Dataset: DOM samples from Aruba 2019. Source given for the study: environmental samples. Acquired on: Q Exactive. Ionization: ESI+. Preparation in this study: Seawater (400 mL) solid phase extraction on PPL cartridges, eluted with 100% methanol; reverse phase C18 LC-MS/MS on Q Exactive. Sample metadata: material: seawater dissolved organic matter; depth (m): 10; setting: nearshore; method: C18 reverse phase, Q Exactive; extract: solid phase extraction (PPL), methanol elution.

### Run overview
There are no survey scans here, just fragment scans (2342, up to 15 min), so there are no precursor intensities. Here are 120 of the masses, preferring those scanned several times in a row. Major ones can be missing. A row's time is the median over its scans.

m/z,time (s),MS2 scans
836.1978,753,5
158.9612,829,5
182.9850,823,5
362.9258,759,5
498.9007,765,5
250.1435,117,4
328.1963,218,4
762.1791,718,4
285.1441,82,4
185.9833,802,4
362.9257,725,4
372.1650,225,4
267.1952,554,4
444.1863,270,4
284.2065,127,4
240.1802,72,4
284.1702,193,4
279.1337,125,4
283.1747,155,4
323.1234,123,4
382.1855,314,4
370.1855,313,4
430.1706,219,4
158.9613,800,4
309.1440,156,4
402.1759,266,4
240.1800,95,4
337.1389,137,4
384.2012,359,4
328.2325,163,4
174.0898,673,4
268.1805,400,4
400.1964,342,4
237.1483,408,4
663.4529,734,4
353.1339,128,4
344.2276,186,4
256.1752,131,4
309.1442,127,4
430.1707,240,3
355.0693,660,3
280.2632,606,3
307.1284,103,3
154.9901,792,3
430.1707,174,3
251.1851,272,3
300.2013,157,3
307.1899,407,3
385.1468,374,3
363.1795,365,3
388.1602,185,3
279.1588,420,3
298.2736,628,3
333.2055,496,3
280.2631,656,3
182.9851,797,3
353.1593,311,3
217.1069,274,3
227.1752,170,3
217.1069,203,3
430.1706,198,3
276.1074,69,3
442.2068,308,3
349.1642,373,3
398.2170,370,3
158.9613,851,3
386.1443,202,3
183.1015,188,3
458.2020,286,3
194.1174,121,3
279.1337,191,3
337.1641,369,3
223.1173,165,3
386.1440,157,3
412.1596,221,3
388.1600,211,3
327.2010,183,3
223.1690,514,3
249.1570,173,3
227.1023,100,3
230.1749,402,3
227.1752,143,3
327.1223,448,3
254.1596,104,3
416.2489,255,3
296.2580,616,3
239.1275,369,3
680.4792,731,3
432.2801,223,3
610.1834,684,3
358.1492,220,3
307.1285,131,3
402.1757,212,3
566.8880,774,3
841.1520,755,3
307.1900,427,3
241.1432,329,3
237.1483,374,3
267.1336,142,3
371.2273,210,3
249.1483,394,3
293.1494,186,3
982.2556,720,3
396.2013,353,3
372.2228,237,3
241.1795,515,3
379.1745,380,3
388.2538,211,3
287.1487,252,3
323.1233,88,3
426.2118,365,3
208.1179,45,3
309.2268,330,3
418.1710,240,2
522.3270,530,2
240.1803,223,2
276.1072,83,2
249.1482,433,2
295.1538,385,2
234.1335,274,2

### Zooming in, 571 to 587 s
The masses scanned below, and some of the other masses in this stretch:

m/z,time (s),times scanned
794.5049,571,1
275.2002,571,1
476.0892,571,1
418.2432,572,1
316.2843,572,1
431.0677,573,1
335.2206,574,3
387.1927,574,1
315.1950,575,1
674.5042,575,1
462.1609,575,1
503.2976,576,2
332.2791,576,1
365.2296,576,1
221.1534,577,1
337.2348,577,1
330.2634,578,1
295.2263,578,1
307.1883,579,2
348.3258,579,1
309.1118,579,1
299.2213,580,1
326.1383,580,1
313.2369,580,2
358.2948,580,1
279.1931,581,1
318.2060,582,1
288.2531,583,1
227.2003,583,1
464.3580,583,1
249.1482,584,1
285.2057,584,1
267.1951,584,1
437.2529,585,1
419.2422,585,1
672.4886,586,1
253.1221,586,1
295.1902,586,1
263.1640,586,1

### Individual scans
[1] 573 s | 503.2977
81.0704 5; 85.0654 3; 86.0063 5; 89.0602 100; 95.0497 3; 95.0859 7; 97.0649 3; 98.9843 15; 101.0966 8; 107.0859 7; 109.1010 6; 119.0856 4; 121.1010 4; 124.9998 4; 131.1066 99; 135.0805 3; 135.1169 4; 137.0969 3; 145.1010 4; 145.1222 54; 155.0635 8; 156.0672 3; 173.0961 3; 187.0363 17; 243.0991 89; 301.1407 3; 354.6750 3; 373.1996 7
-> Likely formula C22H47O10P ([M+H]+, ion C22H48O10P+).
Assigned peaks:
- 373.1996 C15H34O8P+
- 243.0991 C8H20O6P+
- 187.0363 C4H12O6P+
- 145.1222 C8H17O2+
- 131.1066 C7H15O2+
- 121.1010 C9H13+
- 109.1010 C8H13+
- 107.0859 C8H11+
- 101.0966 C6H13O+
- 98.9843 H4O4P+
- 95.0859 C7H11+
- 89.0602 C4H9O2+
- 81.0704 C6H9+
Candidates for C22H47O10P [M+H]+, with the chance of each:
- CCCCOCCOCCOP(=O)(OCCOCCOCCC)OCCOCCOCCC (in silico), p=22%
- not listed, p=78%

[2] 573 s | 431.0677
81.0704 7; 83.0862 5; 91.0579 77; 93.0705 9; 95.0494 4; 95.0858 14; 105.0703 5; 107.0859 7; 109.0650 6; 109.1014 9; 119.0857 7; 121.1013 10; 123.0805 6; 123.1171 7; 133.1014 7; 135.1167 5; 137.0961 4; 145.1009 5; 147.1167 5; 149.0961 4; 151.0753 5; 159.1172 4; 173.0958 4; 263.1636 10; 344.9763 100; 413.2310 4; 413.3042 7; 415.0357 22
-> Fragments with one fitting formula: 133.1014 C10H13+, 123.1171 C9H15+, 123.0805 C8H11O+, 121.1013 C9H13+, 119.0857 C9H11+, 109.1014 C8H13+, 109.0650 C7H9O+, 107.0859 C8H11+, 105.0703 C8H9+, 95.0858 C7H11+, 93.0705 C7H9+, 81.0704 C6H9+.

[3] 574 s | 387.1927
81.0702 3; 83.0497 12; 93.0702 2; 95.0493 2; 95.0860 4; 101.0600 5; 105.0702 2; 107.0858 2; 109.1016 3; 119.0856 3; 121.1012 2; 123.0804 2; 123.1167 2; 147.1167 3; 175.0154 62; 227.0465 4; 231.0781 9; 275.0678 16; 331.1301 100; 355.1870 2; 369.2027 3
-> Ion formula probably C21H27N2O5+.
Assigned peaks:
- 331.1301 C17H19N2O5+ loss of C4H8
- 101.0600 C5H9O2+
- 95.0860 C7H11+
- 83.0497 C5H7O+

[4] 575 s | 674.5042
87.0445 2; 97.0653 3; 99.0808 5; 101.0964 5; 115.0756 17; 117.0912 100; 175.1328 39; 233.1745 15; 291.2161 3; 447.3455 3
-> Likely PPG (11), CC(O)COC(C)COC(C)COC(C)COC(C)COC(C)COC(C)COC(C)COC(C)COC(C)COC(C)CO (C33H68O12, [M+NH4]+).
Assigned peaks:
- 233.1745 C12H25O4+
- 175.1328 C9H19O3+
- 117.0912 C6H13O2+
- 115.0756 C6H11O2+
- 101.0964 C6H13O+
- 99.0808 C6H11O+
Candidates for C33H68O12 [M+NH4]+, with the chance of each:
- PPG (11), CC(O)COC(C)COC(C)COC(C)COC(C)COC(C)COC(C)COC(C)COC(C)COC(C)COC(C)CO, p=71%
- not listed, p=29%

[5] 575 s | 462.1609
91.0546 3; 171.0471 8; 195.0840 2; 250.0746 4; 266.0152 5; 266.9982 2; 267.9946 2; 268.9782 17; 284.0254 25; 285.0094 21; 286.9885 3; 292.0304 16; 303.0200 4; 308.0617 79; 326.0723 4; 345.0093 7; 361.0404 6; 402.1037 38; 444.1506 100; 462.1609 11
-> Precursor loses H2O to 444.1506. Formula candidates: C19H28NO12+, score 0.90. If C19H28NO12+: fragment formulas: 444.1506 C19H26NO11+, 402.1037 C16H20NO11+, 361.0404 C13H13O12+, 308.0617 C10H14NO10+, 292.0304 C9H10NO10+, 285.0094 C7H9O12+, 284.0254 C7H10NO11+, 266.0152 C7H8NO10+.

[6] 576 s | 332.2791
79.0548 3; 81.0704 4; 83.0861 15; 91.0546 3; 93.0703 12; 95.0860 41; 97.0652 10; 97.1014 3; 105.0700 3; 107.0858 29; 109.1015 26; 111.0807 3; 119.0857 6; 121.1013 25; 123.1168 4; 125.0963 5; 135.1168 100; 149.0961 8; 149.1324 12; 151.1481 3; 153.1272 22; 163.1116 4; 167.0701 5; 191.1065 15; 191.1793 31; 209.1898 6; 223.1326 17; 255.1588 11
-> Likely formula C18H34O4 ([M+NH4]+, ion C18H38NO4+).
Assigned peaks:
- 153.1272 C10H17O+
- 149.1324 C11H17+
- 149.0961 C10H13O+
- 135.1168 C10H15+
- 125.0963 C8H13O+
- 123.1168 C9H15+
- 121.1013 C9H13+
- 119.0857 C9H11+
- 109.1015 C8H13+
- 107.0858 C8H11+
- 97.0652 C6H9O+
- 95.0860 C7H11+
- 93.0703 C7H9+
- 83.0861 C6H11+
- 81.0704 C6H9+
Candidates for C18H34O4 [M+NH4]+, with the chance of each:
- CC(C)CC(C)(C#CC(C)(CC(C)C)OCCO)OCCO, p=29%
- not listed, p=71%

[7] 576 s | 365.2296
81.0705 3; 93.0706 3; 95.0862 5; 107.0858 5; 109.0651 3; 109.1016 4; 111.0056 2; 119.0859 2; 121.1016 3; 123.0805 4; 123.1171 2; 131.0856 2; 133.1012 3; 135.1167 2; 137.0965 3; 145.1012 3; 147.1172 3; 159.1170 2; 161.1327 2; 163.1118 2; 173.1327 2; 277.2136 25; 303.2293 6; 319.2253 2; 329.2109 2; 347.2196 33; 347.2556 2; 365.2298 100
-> Ion formula probably C19H34NaO5+.
Assigned peaks:
- 365.2298 C19H34NaO5+ (precursor)
- 347.2196 C19H32NaO4+ loss of H2O
- 319.2253 C18H32NaO3+ loss of CH2O2
- 303.2293 C18H32NaO2+ loss of CH2O3
- 277.2136 C16H30NaO2+ loss of C3H4O3
- 173.1327 C13H17+
- 163.1118 C11H15O+
- 161.1327 C12H17+
- 159.1170 C12H15+
- 147.1172 C11H15+
- 145.1012 C11H13+
- 137.0965 C9H13O+
- 135.1167 C10H15+
- 133.1012 C10H13+
- 131.0856 C10H11+
- 123.1171 C9H15+
- 123.0805 C8H11O+
- 121.1016 C9H13+
- 119.0859 C9H11+
- 111.0056 C3H4NaO3+
- 109.1016 C8H13+
- 109.0651 C7H9O+
- 107.0858 C8H11+
- 95.0862 C7H11+
- 93.0706 C7H9+
- 81.0705 C6H9+
Candidates for C19H34O5 [M+Na]+, with the chance of each:
- CCC1OC(=O)CC(O)C(C)C(O)C(C)CCC(=O)C(C)CC1C, p=18%
- CC1CCCC(O)CCCOC(=O)CC(O)C(C)(C)C(=O)C(C)C1, p=8%
- CC1CCCOC(=O)CC(O)C(C)C(=O)C(C)C(O)C(C)CCC1, p=3%
- not listed, p=71%

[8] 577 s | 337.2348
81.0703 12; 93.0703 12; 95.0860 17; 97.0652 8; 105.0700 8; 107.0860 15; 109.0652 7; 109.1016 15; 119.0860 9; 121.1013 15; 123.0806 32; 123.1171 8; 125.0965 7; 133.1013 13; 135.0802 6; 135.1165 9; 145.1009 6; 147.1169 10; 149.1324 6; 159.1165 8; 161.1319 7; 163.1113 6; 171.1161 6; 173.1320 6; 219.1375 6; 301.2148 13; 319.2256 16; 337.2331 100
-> Comes out with scan 6, and together they fit one molecule, C18H34O4, as [M+NH4]+ there and [M+Na]+ here. Going by this scan only: Precursor loses H2O to 319.2256, 2 H2O to 301.2148. Fragments with one fitting formula: 135.1165 C10H15+, 135.0802 C9H11O+, 133.1013 C10H13+, 125.0965 C8H13O+, 123.1171 C9H15+, 123.0806 C8H11O+, 121.1013 C9H13+, 119.0860 C9H11+, 109.1016 C8H13+, 109.0652 C7H9O+, 107.0860 C8H11+, 105.0700 C8H9+, 97.0652 C6H9O+, 95.0860 C7H11+, 93.0703 C7H9+, 81.0703 C6H9+. Formula candidates: C18H34NaO4+, score 0.31.

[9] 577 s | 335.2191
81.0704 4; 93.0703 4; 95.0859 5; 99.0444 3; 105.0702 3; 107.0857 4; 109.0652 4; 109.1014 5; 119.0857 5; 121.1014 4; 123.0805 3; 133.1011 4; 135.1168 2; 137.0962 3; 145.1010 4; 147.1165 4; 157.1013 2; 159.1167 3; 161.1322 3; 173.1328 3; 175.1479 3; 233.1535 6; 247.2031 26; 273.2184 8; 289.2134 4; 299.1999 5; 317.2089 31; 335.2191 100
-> Likely formula C18H32O4 ([M+Na]+, ion C18H32NaO4+).
Assigned peaks:
- 335.2191 C18H32NaO4+ (precursor)
- 317.2089 C18H30NaO3+ loss of H2O
- 289.2134 C17H30NaO2+ loss of CH2O2
- 273.2184 C17H30NaO+ loss of CH2O3
- 247.2031 C15H28NaO+ loss of C3H4O3
- 233.1535 C15H21O2+
- 175.1479 C13H19+
- 173.1328 C13H17+
- 161.1322 C12H17+
- 159.1167 C12H15+
- 157.1013 C12H13+
- 147.1165 C11H15+
- 145.1010 C11H13+
- 137.0962 C9H13O+
- 135.1168 C10H15+
- 133.1011 C10H13+
- 123.0805 C8H11O+
- 121.1014 C9H13+
- 119.0857 C9H11+
- 109.1014 C8H13+
- 109.0652 C7H9O+
- 107.0857 C8H11+
- 105.0702 C8H9+
- 99.0444 C5H7O2+
- 95.0859 C7H11+
- 93.0703 C7H9+
- 81.0704 C6H9+

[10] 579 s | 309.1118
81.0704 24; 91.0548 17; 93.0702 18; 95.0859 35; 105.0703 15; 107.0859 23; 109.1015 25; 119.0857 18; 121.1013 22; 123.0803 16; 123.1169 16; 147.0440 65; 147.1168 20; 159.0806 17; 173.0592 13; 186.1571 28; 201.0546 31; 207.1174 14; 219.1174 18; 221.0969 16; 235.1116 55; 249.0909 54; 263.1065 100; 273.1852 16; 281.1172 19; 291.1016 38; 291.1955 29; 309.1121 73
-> The ion is C19H17O4+.
Assigned peaks:
- 309.1121 C19H17O4+ (precursor)
- 291.1016 C19H15O3+ loss of H2O
- 281.1172 C18H17O3+ loss of CO
- 263.1065 C18H15O2+ loss of CH2O2
- 249.0909 C17H13O2+ loss of C2H4O2
- 235.1116 C17H15O+ loss of C2H2O3
- 221.0969 C16H13O+ loss of C3H4O3
- 219.1174 C17H15+ loss of C2H2O4
- 207.1174 C16H15+
- 201.0546 C12H9O3+
- 173.0592 C11H9O2+
- 159.0806 C11H11O+
- 147.0440 C9H7O2+
- 123.0803 C8H11O+
- 119.0857 C9H11+
- 107.0859 C8H11+
- 105.0703 C8H9+
- 95.0859 C7H11+
- 93.0702 C7H9+
- 91.0548 C7H7+
- 81.0704 C6H9+

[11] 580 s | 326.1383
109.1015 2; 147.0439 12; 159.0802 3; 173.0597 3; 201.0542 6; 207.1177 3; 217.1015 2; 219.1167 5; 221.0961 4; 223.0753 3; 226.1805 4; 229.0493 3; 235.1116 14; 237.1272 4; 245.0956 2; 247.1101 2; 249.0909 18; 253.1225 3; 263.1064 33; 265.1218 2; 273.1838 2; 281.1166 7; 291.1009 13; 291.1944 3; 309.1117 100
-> The ion is C19H20NO4+.
Assigned peaks:
- 309.1117 C19H17O4+ loss of NH3
- 291.1009 C19H15O3+ loss of H2O + NH3
- 281.1166 C18H17O3+ loss of CH3NO
- 263.1064 C18H15O2+ loss of CH5NO2
- 249.0909 C17H13O2+ loss of C2H7NO2
- 235.1116 C17H15O+ loss of C2H5NO3
- 219.1167 C17H15+
- 201.0542 C12H9O3+
- 147.0439 C9H7O2+

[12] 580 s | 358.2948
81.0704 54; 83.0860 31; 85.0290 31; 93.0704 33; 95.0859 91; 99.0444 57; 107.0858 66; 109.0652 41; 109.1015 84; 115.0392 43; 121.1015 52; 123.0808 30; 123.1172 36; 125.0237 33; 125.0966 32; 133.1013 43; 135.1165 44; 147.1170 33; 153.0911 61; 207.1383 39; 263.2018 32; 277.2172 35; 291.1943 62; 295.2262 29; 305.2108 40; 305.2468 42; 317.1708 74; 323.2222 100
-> The ion is C20H40NO4+. A better scan would help confirm this.
Assigned peaks:
- 305.2468 C20H33O2+ loss of 2 H2O + NH3
- 295.2262 C18H31O3+
- 277.2172 C18H29O2+
- 153.0911 C9H13O2+
- 147.1170 C11H15+
- 135.1165 C10H15+
- 133.1013 C10H13+
- 125.0966 C8H13O+
- 125.0237 C6H5O3+
- 123.1172 C9H15+
- 123.0808 C8H11O+
- 121.1015 C9H13+
- 115.0392 C5H7O3+
- 109.1015 C8H13+
- 109.0652 C7H9O+
- 107.0858 C8H11+
- 99.0444 C5H7O2+
- 95.0859 C7H11+
- 93.0704 C7H9+
- 85.0290 C4H5O2+
- 83.0860 C6H11+
- 81.0704 C6H9+

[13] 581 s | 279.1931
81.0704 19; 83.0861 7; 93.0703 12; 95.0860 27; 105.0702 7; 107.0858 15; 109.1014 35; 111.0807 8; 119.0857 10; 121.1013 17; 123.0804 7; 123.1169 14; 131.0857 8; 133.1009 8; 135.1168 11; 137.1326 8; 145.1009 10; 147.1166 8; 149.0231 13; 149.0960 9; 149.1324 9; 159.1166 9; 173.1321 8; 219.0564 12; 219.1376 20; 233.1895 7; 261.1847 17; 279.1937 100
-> Fragments with one fitting formula: 137.1326 C10H17+, 123.1169 C9H15+, 111.0807 C7H11O+, 109.1014 C8H13+, 95.0860 C7H11+, 83.0861 C6H11+, 81.0704 C6H9+.

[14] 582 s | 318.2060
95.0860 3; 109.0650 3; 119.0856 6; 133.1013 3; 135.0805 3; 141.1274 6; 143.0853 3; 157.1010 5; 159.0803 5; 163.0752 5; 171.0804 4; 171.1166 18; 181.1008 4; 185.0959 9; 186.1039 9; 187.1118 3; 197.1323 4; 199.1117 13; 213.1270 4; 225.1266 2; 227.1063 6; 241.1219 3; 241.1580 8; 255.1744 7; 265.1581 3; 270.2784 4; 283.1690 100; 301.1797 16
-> The ion is C19H28NO3+.
Assigned peaks:
- 301.1797 C19H25O3+ loss of NH3
- 283.1690 C19H23O2+ loss of H2O + NH3
- 255.1744 C18H23O+ loss of CH5NO2
- 241.1580 C17H21O+ loss of C2H7NO2
- 213.1270 C15H17O+
- 199.1117 C14H15O+
- 185.0959 C13H13O+
- 171.1166 C13H15+
- 171.0804 C12H11O+
- 163.0752 C10H11O2+
- 159.0803 C11H11O+
- 157.1010 C12H13+
- 141.1274 C9H17O+
- 119.0856 C9H11+

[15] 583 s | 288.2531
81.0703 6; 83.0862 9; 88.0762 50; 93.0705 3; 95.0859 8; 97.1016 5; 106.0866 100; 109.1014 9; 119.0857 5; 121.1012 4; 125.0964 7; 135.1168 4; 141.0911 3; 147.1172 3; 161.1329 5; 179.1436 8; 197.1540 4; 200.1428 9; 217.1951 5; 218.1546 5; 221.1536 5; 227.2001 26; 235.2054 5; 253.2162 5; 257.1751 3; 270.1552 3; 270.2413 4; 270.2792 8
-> C16H33NO3, [M+H]+: Lauryl diethanolamide or an isomer (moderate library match). C(CCCCCCC)CCCC(=O)N(CCO)CCO Chain, branch and double-bond positions are not determined.
Assigned peaks:
- 227.2001 C14H27O2+ loss of C2H7NO
- 109.1014 C8H13+
- 106.0866 C4H12NO2+
- 97.1016 C7H13+
- 95.0859 C7H11+
- 88.0762 C4H10NO+
- 83.0862 C6H11+
- 81.0703 C6H9+

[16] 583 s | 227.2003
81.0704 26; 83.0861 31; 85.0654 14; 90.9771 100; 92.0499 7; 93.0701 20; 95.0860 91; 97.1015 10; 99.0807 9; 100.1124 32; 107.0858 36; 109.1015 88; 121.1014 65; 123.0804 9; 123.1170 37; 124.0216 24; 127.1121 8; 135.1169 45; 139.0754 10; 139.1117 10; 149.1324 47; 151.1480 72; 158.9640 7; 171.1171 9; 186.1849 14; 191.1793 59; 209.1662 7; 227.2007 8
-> Likely formula C14H26O2 ([M+H]+, ion C14H27O2+).
Assigned peaks:
- 227.2007 C14H27O2+ (precursor)
- 191.1793 C14H23+ loss of 2 H2O
- 151.1480 C11H19+ loss of C3H8O2
- 149.1324 C11H17+
- 139.1117 C9H15O+ loss of C5H12O
- 127.1121 C8H15O+
- 123.1170 C9H15+
- 123.0804 C8H11O+
- 121.1014 C9H13+
- 109.1015 C8H13+
- 107.0858 C8H11+
- 99.0807 C6H11O+
- 97.1015 C7H13+
- 95.0860 C7H11+
- 93.0701 C7H9+
- 85.0654 C5H9O+
- 83.0861 C6H11+
- 81.0704 C6H9+

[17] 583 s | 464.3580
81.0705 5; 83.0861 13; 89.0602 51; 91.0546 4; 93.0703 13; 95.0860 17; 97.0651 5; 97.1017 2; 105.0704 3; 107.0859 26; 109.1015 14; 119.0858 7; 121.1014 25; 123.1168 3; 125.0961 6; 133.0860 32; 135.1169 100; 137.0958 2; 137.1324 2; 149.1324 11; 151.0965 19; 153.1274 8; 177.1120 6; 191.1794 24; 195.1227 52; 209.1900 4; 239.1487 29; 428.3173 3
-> Likely formula C24H46O7 ([M+NH4]+, ion C24H50NO7+).
Assigned peaks:
- 239.1487 C10H23O6+
- 209.1900 C14H25O+
- 195.1227 C8H19O5+
- 191.1794 C14H23+
- 153.1274 C10H17O+
- 151.0965 C6H15O4+
- 149.1324 C11H17+
- 135.1169 C10H15+
- 125.0961 C8H13O+
- 121.1014 C9H13+
- 119.0858 C9H11+
- 109.1015 C8H13+
- 107.0859 C8H11+
- 97.0651 C6H9O+
- 95.0860 C7H11+
- 93.0703 C7H9+
- 83.0861 C6H11+
- 81.0705 C6H9+

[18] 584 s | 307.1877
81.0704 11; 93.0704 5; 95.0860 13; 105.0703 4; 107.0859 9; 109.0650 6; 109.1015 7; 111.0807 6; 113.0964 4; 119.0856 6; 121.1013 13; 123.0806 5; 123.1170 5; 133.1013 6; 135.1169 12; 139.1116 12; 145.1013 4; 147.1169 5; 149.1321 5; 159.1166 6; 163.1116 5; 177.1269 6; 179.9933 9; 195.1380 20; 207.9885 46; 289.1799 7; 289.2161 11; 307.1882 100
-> Likely formula C16H28O4 ([M+Na]+, ion C16H28NaO4+).
Assigned peaks:
- 307.1882 C16H28NaO4+ (precursor)
- 195.1380 C12H19O2+
- 177.1269 C12H17O+
- 163.1116 C11H15O+
- 159.1166 C12H15+
- 149.1321 C11H17+
- 147.1169 C11H15+
- 145.1013 C11H13+
- 139.1116 C9H15O+
- 135.1169 C10H15+
- 133.1013 C10H13+
- 123.1170 C9H15+
- 123.0806 C8H11O+
- 121.1013 C9H13+
- 119.0856 C9H11+
- 113.0964 C7H13O+
- 111.0807 C7H11O+
- 109.1015 C8H13+
- 109.0650 C7H9O+
- 107.0859 C8H11+
- 105.0703 C8H9+
- 95.0860 C7H11+
- 93.0704 C7H9+
- 81.0704 C6H9+

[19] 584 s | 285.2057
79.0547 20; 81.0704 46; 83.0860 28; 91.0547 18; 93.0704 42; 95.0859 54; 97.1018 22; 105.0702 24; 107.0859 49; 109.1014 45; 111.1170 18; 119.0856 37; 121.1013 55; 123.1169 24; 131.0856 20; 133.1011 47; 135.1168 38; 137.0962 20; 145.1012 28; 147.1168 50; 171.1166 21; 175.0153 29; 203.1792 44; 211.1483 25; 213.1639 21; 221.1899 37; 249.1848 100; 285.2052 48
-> Appears at about the same time as scan 18, and the two masses fit one molecule, C16H28O4, as [M+Na]+ there and [M+H]+ here. So this ion is probably C16H29O4+.
Assigned peaks:
- 285.2052 C16H29O4+ (precursor)
- 249.1848 C16H25O2+ loss of 2 H2O
- 221.1899 C15H25O+ loss of CH2O2 + H2O
- 213.1639 C16H21+
- 203.1792 C15H23+
- 147.1168 C11H15+
- 137.0962 C9H13O+
- 135.1168 C10H15+
- 131.0856 C10H11+
- 123.1169 C9H15+
- 121.1013 C9H13+
- 119.0856 C9H11+
- 109.1014 C8H13+
- 107.0859 C8H11+
- 105.0702 C8H9+
- 97.1018 C7H13+
- 95.0859 C7H11+
- 93.0704 C7H9+
- 91.0547 C7H7+
- 83.0860 C6H11+
- 81.0704 C6H9+
- 79.0547 C6H7+

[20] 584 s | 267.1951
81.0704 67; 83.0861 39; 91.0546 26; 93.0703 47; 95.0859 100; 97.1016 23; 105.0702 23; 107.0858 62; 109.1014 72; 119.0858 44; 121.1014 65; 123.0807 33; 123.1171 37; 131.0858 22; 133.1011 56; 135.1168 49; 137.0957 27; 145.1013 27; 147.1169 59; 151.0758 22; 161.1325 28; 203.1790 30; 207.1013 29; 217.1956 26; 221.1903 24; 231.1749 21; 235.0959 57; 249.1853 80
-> The ion is C16H27O3+.
Assigned peaks:
- 249.1853 C16H25O2+ loss of H2O
- 231.1749 C16H23O+ loss of 2 H2O
- 221.1903 C15H25O+ loss of CH2O2
- 203.1790 C15H23+ loss of CH2O2 + H2O
- 161.1325 C12H17+
- 151.0758 C9H11O2+
- 147.1169 C11H15+
- 145.1013 C11H13+
- 137.0957 C9H13O+
- 135.1168 C10H15+
- 133.1011 C10H13+
- 131.0858 C10H11+
- 123.1171 C9H15+
- 123.0807 C8H11O+
- 121.1014 C9H13+
- 119.0858 C9H11+
- 109.1014 C8H13+
- 107.0858 C8H11+
- 105.0702 C8H9+
- 97.1016 C7H13+
- 95.0859 C7H11+
- 93.0703 C7H9+
- 91.0546 C7H7+
- 83.0861 C6H11+
- 81.0704 C6H9+

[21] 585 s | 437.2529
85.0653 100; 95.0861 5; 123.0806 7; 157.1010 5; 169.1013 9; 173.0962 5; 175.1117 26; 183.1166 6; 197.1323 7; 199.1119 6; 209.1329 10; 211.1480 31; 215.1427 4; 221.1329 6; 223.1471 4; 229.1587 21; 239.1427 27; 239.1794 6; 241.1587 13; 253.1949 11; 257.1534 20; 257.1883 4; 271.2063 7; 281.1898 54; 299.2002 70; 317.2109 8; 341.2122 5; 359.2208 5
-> Likely formula C24H36O7 ([M+H]+, ion C24H37O7+).
Assigned peaks:
- 359.2208 C22H31O4+ loss of C2H6O3
- 341.2122 C22H29O3+
- 317.2109 C20H29O3+
- 299.2002 C20H27O2+
- 271.2063 C19H27O+
- 257.1534 C17H21O2+
- 253.1949 C19H25+
- 241.1587 C17H21O+
- 239.1794 C18H23+
- 239.1427 C17H19O+
- 229.1587 C16H21O+
- 221.1329 C17H17+
- 215.1427 C15H19O+
- 211.1480 C16H19+
- 209.1329 C16H17+
- 199.1119 C14H15O+
- 197.1323 C15H17+
- 183.1166 C14H15+
- 175.1117 C12H15O+
- 173.0962 C12H13O+
- 169.1013 C13H13+
- 157.1010 C12H13+
- 123.0806 C8H11O+
- 95.0861 C7H11+
- 85.0653 C5H9O+

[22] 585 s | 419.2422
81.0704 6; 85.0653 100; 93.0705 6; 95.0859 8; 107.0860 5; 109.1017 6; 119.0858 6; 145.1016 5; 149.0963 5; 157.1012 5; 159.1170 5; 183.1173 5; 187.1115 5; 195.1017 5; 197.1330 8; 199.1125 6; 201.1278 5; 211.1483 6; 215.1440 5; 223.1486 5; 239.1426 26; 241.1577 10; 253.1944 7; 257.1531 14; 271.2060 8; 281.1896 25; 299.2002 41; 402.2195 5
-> Elutes with scan 21, and together they fit one molecule, C24H36O7, as [M+H]+ there and [M+H-H2O]+ here. That would make the ion C24H35O6+.
Assigned peaks:
- 299.2002 C20H27O2+
- 281.1896 C20H25O+
- 271.2060 C19H27O+
- 257.1531 C17H21O2+
- 253.1944 C19H25+
- 239.1426 C17H19O+
- 223.1486 C17H19+
- 215.1440 C15H19O+
- 211.1483 C16H19+
- 201.1278 C14H17O+
- 199.1125 C14H15O+
- 197.1330 C15H17+
- 195.1017 C11H15O3+
- 187.1115 C13H15O+
- 183.1173 C14H15+
- 159.1170 C12H15+
- 157.1012 C12H13+
- 149.0963 C10H13O+
- 145.1016 C11H13+
- 119.0858 C9H11+
- 109.1017 C8H13+
- 107.0860 C8H11+
- 95.0859 C7H11+
- 93.0705 C7H9+
- 85.0653 C5H9O+
- 81.0704 C6H9+

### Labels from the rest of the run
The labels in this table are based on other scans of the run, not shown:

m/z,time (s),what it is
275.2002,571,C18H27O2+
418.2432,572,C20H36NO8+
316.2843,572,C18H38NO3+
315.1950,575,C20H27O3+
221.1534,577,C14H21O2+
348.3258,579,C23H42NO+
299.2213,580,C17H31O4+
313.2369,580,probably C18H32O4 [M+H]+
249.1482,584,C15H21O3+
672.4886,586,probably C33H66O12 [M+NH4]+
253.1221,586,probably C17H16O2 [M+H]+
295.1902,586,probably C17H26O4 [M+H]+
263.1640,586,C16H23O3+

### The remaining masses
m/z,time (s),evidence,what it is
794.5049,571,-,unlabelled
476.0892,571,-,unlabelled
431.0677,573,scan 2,unlabelled
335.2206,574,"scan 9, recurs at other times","probably C18H32O4 [M+Na]+ (perhaps background, or a peak's tail)"
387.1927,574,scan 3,tentatively C21H27N2O5+
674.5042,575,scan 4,"likely PPG (11), C33H68O12 [M+NH4]+, usually a lab contaminant"
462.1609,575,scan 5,unlabelled
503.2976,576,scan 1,probably C22H47O10P [M+H]+
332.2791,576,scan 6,probably C18H34O4 [M+NH4]+
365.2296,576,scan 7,tentatively C19H34NaO5+
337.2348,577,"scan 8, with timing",probably [M+Na]+ of the molecule that gives 332.2791 (C18H34O4)
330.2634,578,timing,probably [M+NH4]+ of the molecule that gives 313.2369 (C18H32O4)
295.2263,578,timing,probably [M+H-H2O]+ of the molecule that gives 313.2369 (C18H32O4)
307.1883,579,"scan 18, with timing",probably [M+Na]+ of the molecule that gives 285.2057 (C16H28O4)
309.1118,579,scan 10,C19H17O4+
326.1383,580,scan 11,C19H20NO4+
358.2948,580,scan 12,probably C20H40NO4+
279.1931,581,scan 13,unlabelled
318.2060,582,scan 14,C19H28NO3+
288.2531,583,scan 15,"tentatively Lauryl diethanolamide or an isomer, C16H33NO3 [M+H]+, usually a lab contaminant"
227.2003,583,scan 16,probably C14H26O2 [M+H]+
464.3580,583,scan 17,probably C24H46O7 [M+NH4]+
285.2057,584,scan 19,probably C16H28O4 [M+H]+
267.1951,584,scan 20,C16H27O3+
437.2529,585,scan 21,probably C24H36O7 [M+H]+
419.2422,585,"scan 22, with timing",probably [M+H-H2O]+ of the molecule that gives 437.2529 (C24H36O7)

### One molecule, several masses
- At 576 s, 2 masses probably come from one molecule, C18H34O4: 332.2791 [M+NH4]+ and 337.2348 [M+Na]+.
- At 580 s, 3 masses probably come from one molecule, C18H32O4: 313.2369 [M+H]+, 330.2634 [M+NH4]+ and 295.2263 [M+H-H2O]+.
- At 584 s, 2 masses probably come from one molecule, C16H28O4: 285.2057 [M+H]+ and 307.1883 [M+Na]+.
- At 585 s, 2 masses probably come from one molecule, C24H36O7: 437.2529 [M+H]+ and 419.2422 [M+H-H2O]+.